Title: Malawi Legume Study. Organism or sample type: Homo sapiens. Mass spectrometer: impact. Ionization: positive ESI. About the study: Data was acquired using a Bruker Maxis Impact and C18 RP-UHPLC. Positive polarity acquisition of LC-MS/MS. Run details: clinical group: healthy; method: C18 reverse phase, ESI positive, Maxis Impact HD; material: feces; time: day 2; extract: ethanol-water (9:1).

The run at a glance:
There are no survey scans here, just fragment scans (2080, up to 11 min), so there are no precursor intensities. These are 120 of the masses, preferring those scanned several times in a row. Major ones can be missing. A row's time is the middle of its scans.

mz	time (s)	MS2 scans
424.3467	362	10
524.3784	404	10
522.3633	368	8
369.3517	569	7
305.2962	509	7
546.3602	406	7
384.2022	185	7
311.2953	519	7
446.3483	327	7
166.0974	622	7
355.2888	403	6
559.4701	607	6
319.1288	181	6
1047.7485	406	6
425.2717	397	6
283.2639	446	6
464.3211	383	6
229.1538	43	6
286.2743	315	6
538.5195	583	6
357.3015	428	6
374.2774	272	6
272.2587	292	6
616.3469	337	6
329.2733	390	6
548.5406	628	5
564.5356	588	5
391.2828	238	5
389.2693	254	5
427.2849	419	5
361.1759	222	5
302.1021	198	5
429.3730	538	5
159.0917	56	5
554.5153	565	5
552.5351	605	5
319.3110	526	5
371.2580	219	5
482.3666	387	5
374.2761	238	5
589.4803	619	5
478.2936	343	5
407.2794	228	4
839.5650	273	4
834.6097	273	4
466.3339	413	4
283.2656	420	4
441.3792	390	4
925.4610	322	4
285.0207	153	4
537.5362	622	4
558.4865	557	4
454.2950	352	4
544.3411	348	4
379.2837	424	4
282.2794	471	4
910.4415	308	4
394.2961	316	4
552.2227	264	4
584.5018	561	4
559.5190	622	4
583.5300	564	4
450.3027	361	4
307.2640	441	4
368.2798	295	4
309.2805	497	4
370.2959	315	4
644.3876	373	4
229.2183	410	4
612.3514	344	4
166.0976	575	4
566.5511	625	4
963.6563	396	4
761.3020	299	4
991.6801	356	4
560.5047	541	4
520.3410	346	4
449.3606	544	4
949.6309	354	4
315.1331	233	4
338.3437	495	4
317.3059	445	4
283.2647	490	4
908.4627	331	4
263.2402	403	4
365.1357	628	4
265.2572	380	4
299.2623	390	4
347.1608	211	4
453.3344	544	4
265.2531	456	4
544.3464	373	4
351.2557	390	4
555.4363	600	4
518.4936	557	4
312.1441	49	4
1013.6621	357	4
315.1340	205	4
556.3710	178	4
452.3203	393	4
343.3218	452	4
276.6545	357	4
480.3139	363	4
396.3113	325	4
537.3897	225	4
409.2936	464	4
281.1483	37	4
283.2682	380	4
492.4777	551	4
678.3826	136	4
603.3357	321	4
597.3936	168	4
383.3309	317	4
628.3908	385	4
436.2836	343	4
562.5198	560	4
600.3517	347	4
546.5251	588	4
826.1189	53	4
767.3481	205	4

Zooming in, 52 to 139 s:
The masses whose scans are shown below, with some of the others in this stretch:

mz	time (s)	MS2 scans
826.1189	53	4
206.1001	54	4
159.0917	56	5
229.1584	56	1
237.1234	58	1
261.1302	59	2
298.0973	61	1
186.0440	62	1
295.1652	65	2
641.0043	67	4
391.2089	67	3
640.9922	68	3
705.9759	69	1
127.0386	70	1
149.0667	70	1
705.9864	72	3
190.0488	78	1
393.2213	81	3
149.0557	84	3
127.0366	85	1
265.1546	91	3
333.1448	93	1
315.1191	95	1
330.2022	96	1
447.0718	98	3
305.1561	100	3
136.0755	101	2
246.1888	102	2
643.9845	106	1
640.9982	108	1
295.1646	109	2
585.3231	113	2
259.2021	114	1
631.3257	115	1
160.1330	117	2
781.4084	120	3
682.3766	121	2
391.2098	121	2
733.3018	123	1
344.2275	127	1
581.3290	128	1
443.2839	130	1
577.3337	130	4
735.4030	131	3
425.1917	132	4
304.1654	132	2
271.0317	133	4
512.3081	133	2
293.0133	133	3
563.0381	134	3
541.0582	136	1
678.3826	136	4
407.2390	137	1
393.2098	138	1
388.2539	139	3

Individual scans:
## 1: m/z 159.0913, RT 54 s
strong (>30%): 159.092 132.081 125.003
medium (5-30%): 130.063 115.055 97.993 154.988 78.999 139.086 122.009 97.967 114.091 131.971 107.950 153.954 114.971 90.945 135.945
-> The ion is C10H11N2+. This scan alone may not settle the call.

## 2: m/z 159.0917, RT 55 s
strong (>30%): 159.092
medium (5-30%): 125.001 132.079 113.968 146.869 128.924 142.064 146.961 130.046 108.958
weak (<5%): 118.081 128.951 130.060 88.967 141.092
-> The ion is C10H11N2+. This scan alone may not settle the call.

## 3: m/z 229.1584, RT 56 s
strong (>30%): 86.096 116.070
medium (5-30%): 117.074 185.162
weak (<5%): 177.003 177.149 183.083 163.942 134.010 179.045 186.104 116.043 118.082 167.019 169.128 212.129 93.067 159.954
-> Not annotated.

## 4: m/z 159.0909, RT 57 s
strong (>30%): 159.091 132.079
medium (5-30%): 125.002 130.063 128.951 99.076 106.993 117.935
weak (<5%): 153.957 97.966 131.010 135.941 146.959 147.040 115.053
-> The ion is C10H11N2+. This scan alone may not settle the call.

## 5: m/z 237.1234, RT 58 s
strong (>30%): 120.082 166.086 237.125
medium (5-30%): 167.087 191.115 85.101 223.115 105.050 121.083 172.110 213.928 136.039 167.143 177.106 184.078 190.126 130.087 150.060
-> Tentatively Ala-phe, CC(N)C(=O)NC(Cc1ccccc1)C(=O)O or a related isomer (C12H16N2O3, [M+H]+). Confidence 0.59. Likely class: Carboxylic acids and derivatives.
Chance of each structure for C12H16N2O3 [M+H]+:
Ala-phe, CC(N)C(=O)NC(Cc1ccccc1)C(=O)O, p=47%
beta-Ala-Phe, NCCC(=O)NC(Cc1ccccc1)C(=O)O, p=23%
2-(ethylcarbamoylamino)-3-phenylpropanoic acid, CCNC(=O)NC(Cc1ccccc1)C(=O)O, p=6%
none of these, p=24%
Peak assignments:
85.101 C6H13+
120.082 C8H10N+
130.087 C6H12NO2+
136.039 C7H6NO2+
166.086 C9H12NO2+
237.125 precursor

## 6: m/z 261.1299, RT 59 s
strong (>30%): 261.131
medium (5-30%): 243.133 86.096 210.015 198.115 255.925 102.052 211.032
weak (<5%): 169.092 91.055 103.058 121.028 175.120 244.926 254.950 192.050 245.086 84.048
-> Fragments with one fitting formula: 91.055 C7H7+, 86.096 C5H12N+.

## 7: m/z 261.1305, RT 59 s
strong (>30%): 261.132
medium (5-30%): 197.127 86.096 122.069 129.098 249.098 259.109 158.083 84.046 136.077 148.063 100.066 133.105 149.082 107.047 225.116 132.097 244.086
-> Fragments with one fitting formula: 86.096 C5H12N+, 84.046 C4H6NO+.

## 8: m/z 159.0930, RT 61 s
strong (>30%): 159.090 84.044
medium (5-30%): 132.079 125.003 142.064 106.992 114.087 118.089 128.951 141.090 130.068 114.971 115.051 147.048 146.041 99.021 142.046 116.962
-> The ion is C10H11N2+. This scan alone may not settle the call.

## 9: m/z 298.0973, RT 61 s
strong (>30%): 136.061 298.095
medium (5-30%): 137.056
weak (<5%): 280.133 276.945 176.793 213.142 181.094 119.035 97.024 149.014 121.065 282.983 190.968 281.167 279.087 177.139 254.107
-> Tentatively 5'-methylthioadenosine, CSCC1OC(n2cnc3c(N)ncnc32)C(O)C1O or a related isomer (C11H15N5O3S, [M+H]+). Confidence 0.58.
Chance of each structure for C11H15N5O3S [M+H]+:
5'-methylthioadenosine, CSCC1OC(n2cnc3c(N)ncnc32)C(O)C1O, p=23%
CSC1C(O)C(CO)OC1n1cnc2c(N)ncnc21, p=10%
CC1(n2cnc3c(N)ncnc32)OC(CO)C(O)C1S, p=6%
CSC1C(CO)OC(n2cnc3c(N)ncnc32)C1O, p=6%
2-(6-aminopurin-9-yl)-5-(1-sulfanylethyl)oxolane-3,4-diol, CC(S)C1OC(n2cnc3c(N)ncnc32)C(O)C1O, p=4%
none of these, p=51%
Peak assignments:
136.061 C5H6N5+
298.095 precursor

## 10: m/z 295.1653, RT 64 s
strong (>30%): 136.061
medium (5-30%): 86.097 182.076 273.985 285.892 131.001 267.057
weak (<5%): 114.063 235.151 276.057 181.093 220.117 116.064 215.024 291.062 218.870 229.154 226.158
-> Fragments with one fitting formula: 86.097 C5H12N+. Ranked ion formulas (unconfirmed): C15H23N2O4+, score 0.15.

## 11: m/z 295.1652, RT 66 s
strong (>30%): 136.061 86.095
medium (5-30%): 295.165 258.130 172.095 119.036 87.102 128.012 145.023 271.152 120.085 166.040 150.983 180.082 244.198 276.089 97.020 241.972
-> Best ion formula, uncertain: C15H23N2O4+. Another ion of the same compound would help confirm this. Confidence 0.53.
Peak assignments:
86.095 C5H12N+
136.061 C4H10NO4+
145.023 C4H5N2O4+
172.095 C8H14NO3+
180.082 C13H10N+
295.165 precursor

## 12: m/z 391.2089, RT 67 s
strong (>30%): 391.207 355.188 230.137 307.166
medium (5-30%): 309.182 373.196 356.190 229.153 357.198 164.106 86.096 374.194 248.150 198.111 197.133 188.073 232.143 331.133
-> Mass differences fit H2O to 373.196, 2 H2O to 355.188, C6H10O5 to 229.153. Ranked ion formulas (unconfirmed): C17H31N2O8+, score 0.63. If right, neutral C17H30N2O8, [M+H]+. Assuming C17H31N2O8+: peaks explained: 373.196 C17H29N2O7+, 355.188 C17H27N2O6+, 309.182 C16H25N2O4+, 307.166 C16H23N2O4+, 248.150 C11H22NO5+, 230.137 C11H20NO4+, 229.153 C11H21N2O3+, 198.111 C10H16NO3+, 197.133 C15H17+, 164.106 C10H14NO+, 86.096 C5H12N+.

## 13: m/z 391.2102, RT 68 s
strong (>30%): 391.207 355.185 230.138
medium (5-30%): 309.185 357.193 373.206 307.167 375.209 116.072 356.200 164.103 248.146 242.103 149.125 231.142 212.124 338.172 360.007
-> Fragments with one fitting formula: 116.072 C5H10NO2+.

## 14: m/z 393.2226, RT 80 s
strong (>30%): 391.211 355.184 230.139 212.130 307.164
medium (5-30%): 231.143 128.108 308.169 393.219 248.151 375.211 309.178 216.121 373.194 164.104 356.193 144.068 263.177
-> Mass differences fit H2O to 375.211. Ranked ion formulas (unconfirmed): C17H33N2O8+, score 0.39.

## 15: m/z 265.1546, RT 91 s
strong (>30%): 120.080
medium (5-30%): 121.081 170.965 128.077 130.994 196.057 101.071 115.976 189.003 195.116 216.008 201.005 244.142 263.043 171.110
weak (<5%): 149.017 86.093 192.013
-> Likely formula C14H20N2O3 ([M+H]+, ion C14H21N2O3+). Confidence 0.83.
Chance of each structure for C14H20N2O3 [M+H]+:
Phenylalanylvaline, CC(C)C(NC(=O)C(N)Cc1ccccc1)C(=O)O, p=29%
none of these, p=71%
Peak assignments:
101.071 C4H9N2O+
120.080 C8H10N+

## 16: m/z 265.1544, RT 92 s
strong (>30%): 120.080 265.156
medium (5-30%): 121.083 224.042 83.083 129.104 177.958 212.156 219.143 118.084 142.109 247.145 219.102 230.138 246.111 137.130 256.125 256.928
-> Likely formula C14H20N2O3 ([M+H]+, ion C14H21N2O3+). Confidence 0.80. Likely class: Carboxylic acids and derivatives.
Chance of each structure for C14H20N2O3 [M+H]+:
Phenylalanylvaline, CC(C)C(NC(=O)C(N)Cc1ccccc1)C(=O)O, p=22%
none of these, p=78%
Peak assignments:
120.080 C8H10N+
129.104 C6H13N2O+
219.102 C13H15O3+
247.145 C14H19N2O2+
265.156 precursor

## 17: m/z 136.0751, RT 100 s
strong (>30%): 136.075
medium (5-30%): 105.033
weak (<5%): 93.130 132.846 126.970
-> Best ion formula, uncertain: C8H10NO+. Confidence 0.64.
Peak assignments:
105.033 C7H5O+
136.075 precursor

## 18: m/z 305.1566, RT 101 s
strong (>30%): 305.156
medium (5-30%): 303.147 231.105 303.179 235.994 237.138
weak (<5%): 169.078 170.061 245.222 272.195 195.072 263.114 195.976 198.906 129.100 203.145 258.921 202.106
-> The ion is C12H26NaO7+. Another ion of the same compound would help confirm this.

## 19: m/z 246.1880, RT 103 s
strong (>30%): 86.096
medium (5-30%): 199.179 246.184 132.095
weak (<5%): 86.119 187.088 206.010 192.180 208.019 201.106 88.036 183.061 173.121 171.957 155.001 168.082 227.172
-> Fragments with one fitting formula: 86.096 C5H12N+. Ranked ion formulas (unconfirmed): C13H28NOS+, score 0.11.

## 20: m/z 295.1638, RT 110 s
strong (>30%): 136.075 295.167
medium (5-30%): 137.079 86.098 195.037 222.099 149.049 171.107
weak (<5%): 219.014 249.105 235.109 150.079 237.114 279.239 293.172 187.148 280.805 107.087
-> Likely formula C15H22N2O4 ([M+H]+, ion C15H23N2O4+). Confidence 0.79. Likely class: Carboxylic acids and derivatives.
Peak assignments:
86.098 C5H12N+
136.075 C8H10NO+
235.109 C12H15N2O3+
237.114 C13H17O4+
295.167 precursor

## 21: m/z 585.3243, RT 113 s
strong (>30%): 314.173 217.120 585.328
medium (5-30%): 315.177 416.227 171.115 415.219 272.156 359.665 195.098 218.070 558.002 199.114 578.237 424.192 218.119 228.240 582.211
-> Likely formula C26H44N6O9 ([M+H]+, ion C26H45N6O9+). Confidence 0.91. Likely class: Polypeptides. This scan alone may not settle the call.
Chance of each structure for C26H44N6O9 [M+H]+:
CC(N)C(=O)NC(C(=O)NC(C(=O)N1CCCC1C(=O)N1CCCC1C(=O)NC(C(=O)O)C(C)O)C(C)O)C(C)C (in silico), p=14%
none of these, p=86%
Peak assignments:
218.070 C14H8N3+
218.119 C13H16NO2+
272.156 C7H22N5O6+
416.227 C20H34NO8+
585.328 precursor

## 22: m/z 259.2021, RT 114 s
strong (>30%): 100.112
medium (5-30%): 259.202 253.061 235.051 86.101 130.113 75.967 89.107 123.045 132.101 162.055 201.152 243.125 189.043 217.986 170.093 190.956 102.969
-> Likely formula C13H26N2O3 ([M+H]+, ion C13H27N2O3+). Confidence 0.71. Likely class: Carboxylic acids and derivatives.
Peak assignments:
89.107 C4H13N2+
100.112 C6H14N+
123.045 C7H7O2+
132.101 C6H14NO2+
259.202 precursor

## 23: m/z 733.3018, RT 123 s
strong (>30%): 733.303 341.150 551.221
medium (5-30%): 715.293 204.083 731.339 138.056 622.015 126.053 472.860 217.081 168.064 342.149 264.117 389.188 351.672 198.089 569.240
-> Mass differences fit H2O to 715.293. Ranked ion formulas (unconfirmed): C38H46N4O9P+, score 0.10.

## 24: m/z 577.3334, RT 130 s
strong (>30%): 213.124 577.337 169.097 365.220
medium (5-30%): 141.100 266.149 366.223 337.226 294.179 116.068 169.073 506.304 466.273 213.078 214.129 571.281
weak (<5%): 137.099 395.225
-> Likely formula C28H44N6O7 ([M+H]+, ion C28H45N6O7+). Confidence 0.92. Likely class: Polypeptides.
Chance of each structure for C28H44N6O7 [M+H]+:
CC(N)C(=O)N1CCCC1C(=O)N1CCCC1C(=O)NC(C(=O)N1CCCC1C(=O)N1CCCC1C(=O)O)C(C)C (in silico), p=19%
none of these, p=81%
Peak assignments:
169.073 C6H9N4O2+
169.097 C8H13N2O2+
213.124 C10H17N2O3+
266.149 C13H20N3O3+
466.273 C27H36N3O4+
577.337 precursor

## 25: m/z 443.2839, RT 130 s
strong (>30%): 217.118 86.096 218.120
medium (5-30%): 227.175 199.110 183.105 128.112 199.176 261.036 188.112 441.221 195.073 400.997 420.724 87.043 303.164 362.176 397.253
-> Best ion formula, uncertain: C21H39N4O6+. This scan alone may not settle the call. Confidence 0.71.
Peak assignments:
86.096 C5H12N+
195.073 C4H11N4O5+
217.118 C9H17N2O4+
227.175 C12H23N2O2+
303.164 C12H23N4O5+

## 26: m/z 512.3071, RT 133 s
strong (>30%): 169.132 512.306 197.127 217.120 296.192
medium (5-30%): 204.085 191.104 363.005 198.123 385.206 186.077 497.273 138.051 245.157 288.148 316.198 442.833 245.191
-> No annotation.

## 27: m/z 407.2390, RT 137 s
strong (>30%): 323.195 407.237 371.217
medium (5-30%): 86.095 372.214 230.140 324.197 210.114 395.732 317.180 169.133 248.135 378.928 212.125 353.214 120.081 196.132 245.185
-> Best ion formula, uncertain: C18H35N2O8+. Another ion of the same compound would help confirm this. Confidence 0.54.
Peak assignments:
86.095 C5H12N+
120.081 C8H10N+
169.133 C9H17N2O+
196.132 C11H18NO2+
210.114 C11H16NO3+
230.140 C11H20NO4+
245.185 C12H25N2O3+
323.195 C17H27N2O4+
353.214 C16H33O8+
371.217 C18H31N2O6+
407.237 precursor

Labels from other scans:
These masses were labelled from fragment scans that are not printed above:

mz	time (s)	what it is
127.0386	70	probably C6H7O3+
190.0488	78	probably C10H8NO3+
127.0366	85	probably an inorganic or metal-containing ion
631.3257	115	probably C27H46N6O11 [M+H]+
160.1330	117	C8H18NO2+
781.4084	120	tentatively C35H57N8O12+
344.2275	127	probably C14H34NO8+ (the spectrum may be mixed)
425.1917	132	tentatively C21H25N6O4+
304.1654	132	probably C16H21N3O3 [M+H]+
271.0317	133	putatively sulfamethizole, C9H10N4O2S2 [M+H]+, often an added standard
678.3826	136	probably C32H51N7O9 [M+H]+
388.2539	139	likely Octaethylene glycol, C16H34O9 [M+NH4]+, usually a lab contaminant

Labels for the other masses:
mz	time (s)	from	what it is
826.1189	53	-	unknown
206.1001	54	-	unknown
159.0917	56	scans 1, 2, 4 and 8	probably C10H11N2+
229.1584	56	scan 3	unknown
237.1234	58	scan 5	tentatively Ala-phe or an isomer, C12H16N2O3 [M+H]+
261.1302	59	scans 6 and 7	unknown
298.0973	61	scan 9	tentatively 5'-methylthioadenosine or an isomer, C11H15N5O3S [M+H]+
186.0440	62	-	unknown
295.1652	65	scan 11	tentatively C15H23N2O4+
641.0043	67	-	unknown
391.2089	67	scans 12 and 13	unknown
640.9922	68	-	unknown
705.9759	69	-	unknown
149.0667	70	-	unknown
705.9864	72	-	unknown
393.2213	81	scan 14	unknown
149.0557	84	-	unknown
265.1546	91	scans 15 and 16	probably C14H20N2O3 [M+H]+
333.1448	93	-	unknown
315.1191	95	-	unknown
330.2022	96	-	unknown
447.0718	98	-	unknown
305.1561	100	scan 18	probably C12H26NaO7+
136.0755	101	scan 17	tentatively C8H10NO+
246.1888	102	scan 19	unknown
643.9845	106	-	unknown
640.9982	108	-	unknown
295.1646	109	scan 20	probably C15H22N2O4 [M+H]+
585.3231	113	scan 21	probably C26H44N6O9 [M+H]+
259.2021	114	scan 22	probably C13H26N2O3 [M+H]+
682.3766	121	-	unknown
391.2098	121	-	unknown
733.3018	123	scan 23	unknown
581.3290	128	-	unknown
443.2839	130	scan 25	tentatively C21H39N4O6+
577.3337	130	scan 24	probably C28H44N6O7 [M+H]+
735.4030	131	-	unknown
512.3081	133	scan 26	unknown
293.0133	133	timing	probably [M+Na]+ of the molecule that gives 271.0317 (putatively sulfamethizole), often an added standard
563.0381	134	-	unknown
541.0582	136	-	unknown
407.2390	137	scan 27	tentatively C18H35N2O8+
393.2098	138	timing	probably [M+Na]+ of the molecule that gives 388.2539 (likely Octaethylene glycol), usually a lab contaminant

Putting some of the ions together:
- At 133 s, 2 masses probably come from one molecule, putatively sulfamethizole (C9H10N4O2S2), often an added standard: 271.0317 [M+H]+ and 293.0133 [M+Na]+.
- At 139 s, 2 masses probably come from one molecule, likely Octaethylene glycol (C16H34O9), usually a lab contaminant: 388.2539 [M+NH4]+ and 393.2098 [M+Na]+.